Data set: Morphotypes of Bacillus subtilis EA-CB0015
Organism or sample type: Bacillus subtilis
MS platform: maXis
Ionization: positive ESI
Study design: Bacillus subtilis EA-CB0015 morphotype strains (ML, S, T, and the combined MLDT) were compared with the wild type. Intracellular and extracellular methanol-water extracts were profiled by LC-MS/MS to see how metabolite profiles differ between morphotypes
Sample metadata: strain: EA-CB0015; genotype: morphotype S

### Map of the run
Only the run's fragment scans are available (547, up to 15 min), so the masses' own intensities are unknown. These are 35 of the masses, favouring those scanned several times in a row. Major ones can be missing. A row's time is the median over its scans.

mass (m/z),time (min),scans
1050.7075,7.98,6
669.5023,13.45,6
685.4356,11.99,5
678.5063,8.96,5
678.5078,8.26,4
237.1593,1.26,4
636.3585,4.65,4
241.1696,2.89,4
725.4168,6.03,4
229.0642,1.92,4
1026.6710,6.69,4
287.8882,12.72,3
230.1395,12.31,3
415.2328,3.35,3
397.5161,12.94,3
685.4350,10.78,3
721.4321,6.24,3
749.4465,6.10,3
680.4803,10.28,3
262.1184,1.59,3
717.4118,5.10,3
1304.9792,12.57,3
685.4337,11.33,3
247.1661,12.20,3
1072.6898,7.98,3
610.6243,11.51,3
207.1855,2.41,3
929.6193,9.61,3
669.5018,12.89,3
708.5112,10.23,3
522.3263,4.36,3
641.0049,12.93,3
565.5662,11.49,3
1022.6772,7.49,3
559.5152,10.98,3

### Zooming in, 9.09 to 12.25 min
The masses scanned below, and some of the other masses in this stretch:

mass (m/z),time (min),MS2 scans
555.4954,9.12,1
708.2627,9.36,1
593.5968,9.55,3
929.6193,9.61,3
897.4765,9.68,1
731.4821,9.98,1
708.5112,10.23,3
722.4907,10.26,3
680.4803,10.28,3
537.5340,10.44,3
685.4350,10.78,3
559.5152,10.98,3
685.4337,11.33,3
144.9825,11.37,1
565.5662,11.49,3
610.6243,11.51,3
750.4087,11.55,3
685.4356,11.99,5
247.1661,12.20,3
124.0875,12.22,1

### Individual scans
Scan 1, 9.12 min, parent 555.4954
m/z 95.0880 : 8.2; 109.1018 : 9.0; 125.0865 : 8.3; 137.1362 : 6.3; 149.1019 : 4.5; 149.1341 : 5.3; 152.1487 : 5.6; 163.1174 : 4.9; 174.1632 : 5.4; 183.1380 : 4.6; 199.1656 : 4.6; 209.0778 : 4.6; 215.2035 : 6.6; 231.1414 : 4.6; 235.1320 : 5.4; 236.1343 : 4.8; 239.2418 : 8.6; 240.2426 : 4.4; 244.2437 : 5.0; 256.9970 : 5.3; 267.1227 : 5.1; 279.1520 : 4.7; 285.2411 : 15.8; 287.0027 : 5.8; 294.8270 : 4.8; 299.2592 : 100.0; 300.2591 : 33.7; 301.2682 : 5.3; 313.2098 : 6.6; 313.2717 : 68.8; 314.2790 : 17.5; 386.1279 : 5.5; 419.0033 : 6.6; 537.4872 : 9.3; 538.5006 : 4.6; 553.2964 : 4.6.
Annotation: By mass alone: 149.1341 C11H17+, 109.1018 C8H13+.

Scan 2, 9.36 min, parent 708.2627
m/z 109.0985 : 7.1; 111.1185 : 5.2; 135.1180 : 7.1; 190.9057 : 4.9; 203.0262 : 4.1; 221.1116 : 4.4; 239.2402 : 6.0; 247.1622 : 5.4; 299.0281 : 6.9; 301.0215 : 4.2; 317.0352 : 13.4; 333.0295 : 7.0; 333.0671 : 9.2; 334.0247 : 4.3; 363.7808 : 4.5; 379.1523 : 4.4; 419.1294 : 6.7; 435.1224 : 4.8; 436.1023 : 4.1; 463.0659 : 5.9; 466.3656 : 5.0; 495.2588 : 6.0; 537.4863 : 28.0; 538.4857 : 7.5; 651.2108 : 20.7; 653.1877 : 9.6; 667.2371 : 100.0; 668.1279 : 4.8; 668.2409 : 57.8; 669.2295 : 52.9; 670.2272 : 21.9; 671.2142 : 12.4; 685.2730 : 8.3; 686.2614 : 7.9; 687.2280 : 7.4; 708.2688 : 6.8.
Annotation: By mass alone: 135.1180 C10H15+, 111.1185 C8H15+.

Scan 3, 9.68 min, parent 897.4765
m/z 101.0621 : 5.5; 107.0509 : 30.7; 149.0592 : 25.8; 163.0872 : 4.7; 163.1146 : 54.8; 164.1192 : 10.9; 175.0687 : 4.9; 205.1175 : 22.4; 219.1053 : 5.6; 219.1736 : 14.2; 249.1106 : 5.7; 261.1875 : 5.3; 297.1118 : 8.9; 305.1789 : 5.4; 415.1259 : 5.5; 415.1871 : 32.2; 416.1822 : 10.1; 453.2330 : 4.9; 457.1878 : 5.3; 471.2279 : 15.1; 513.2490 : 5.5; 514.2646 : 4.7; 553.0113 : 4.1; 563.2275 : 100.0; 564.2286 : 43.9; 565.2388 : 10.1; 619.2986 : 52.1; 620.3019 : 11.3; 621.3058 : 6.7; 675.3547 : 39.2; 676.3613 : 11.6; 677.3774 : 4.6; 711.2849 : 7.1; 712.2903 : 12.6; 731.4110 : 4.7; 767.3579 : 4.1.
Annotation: Tentative composition C53H69O12+.
Structure candidates for C53H68O12 [M+H]+, most likely first: CC(C)(C)c1cc(CCC(=O)OCC(COC(=O)CCc2ccc(O)cc2)(COC(=O)CCc2ccc(O)cc2)COC(=O)CCc2cc(C(C)(C)C)c(O)c(C(C)(C)C)c2)ccc1O (in silico): 0.14; none of these: 0.86
Peak assignments: 107.0509 C7H7O+; 149.0592 C9H9O2+; 219.1736 C15H23O+; 249.1106 C14H17O4+; 261.1875 C17H25O2+; 297.1118 C18H17O4+; 415.1259 C18H23O11+; 453.2330 C20H37O11+; 457.1878 C25H29O8+; 471.2279 C23H35O10+; 513.2490 C29H37O8+; 563.2275 C32H35O9+; 675.3547 C40H51O9+; 711.2849 C41H43O11+ loss of C12H26O

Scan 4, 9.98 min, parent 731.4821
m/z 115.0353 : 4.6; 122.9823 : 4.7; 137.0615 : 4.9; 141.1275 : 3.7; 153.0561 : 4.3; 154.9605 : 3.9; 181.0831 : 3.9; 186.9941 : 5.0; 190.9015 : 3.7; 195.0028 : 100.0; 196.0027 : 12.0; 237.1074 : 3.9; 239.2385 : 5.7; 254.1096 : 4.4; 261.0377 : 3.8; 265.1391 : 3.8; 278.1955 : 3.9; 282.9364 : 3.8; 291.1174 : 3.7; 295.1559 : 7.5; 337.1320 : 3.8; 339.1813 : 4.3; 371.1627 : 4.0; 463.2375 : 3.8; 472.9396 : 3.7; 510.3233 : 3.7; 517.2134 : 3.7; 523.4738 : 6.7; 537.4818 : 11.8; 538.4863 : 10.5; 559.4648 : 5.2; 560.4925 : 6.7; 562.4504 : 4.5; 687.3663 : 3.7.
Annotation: Ion C37H73NaO10P+, likely [M+Na]+ of C37H73O10P; structure open. Likely class: Glycerophospholipids.
Peak assignments: 137.0615 C8H9O2+; 153.0561 C8H9O3+; 195.0028 C3H9NaO6P+; 239.2385 C16H31O+; 295.1559 C16H23O5+

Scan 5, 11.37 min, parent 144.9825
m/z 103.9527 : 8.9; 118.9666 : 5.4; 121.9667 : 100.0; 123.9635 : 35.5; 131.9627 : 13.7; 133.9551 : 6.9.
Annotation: Reads as inorganic or metal-containing ion.

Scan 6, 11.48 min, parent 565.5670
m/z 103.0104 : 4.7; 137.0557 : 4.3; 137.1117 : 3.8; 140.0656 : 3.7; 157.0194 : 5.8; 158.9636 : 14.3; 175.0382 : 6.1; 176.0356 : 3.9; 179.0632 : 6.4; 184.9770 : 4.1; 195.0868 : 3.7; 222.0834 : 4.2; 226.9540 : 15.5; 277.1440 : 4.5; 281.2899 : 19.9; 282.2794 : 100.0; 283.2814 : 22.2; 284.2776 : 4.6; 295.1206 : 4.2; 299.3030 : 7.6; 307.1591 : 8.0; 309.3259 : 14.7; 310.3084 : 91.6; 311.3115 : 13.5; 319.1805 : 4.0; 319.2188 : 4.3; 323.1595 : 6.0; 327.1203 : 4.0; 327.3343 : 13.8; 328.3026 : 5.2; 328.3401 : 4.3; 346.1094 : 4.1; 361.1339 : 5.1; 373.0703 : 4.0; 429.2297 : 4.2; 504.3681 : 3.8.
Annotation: Tentative composition C36H73N2O2+.

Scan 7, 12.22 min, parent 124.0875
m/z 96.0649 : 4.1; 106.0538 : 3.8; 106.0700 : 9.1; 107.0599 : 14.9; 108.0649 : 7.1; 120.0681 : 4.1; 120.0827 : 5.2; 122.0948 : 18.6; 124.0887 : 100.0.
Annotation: Ion C6H10N3+, likely [M+H]+ of C6H9N3; structure open.

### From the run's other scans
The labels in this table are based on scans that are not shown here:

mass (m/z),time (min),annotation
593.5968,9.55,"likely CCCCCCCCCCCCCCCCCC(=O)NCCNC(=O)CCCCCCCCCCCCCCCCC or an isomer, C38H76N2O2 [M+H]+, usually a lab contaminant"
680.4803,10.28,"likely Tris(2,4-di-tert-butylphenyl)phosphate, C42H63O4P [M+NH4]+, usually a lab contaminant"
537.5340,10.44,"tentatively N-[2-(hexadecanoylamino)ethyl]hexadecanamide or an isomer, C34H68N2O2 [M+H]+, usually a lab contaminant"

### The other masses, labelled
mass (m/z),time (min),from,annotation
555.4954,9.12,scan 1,unlabelled
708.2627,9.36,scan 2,unlabelled
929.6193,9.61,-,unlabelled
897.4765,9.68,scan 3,tentatively C53H69O12+
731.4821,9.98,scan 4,probably C37H73O10P [M+Na]+
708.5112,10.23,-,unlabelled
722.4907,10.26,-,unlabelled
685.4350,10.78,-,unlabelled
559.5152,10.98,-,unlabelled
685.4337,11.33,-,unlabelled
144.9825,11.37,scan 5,probably an inorganic or metal-containing ion
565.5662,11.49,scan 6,tentatively C36H73N2O2+
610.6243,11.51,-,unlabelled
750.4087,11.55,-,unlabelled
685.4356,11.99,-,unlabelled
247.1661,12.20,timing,probably [2M+H]+ of the molecule that gives 124.0875 (C6H9N3)
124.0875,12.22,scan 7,probably C6H9N3 [M+H]+

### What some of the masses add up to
- At 12.22 min, 2 masses probably come from one molecule, C6H9N3: 124.0875 [M+H]+ and 247.1661 [2M+H]+.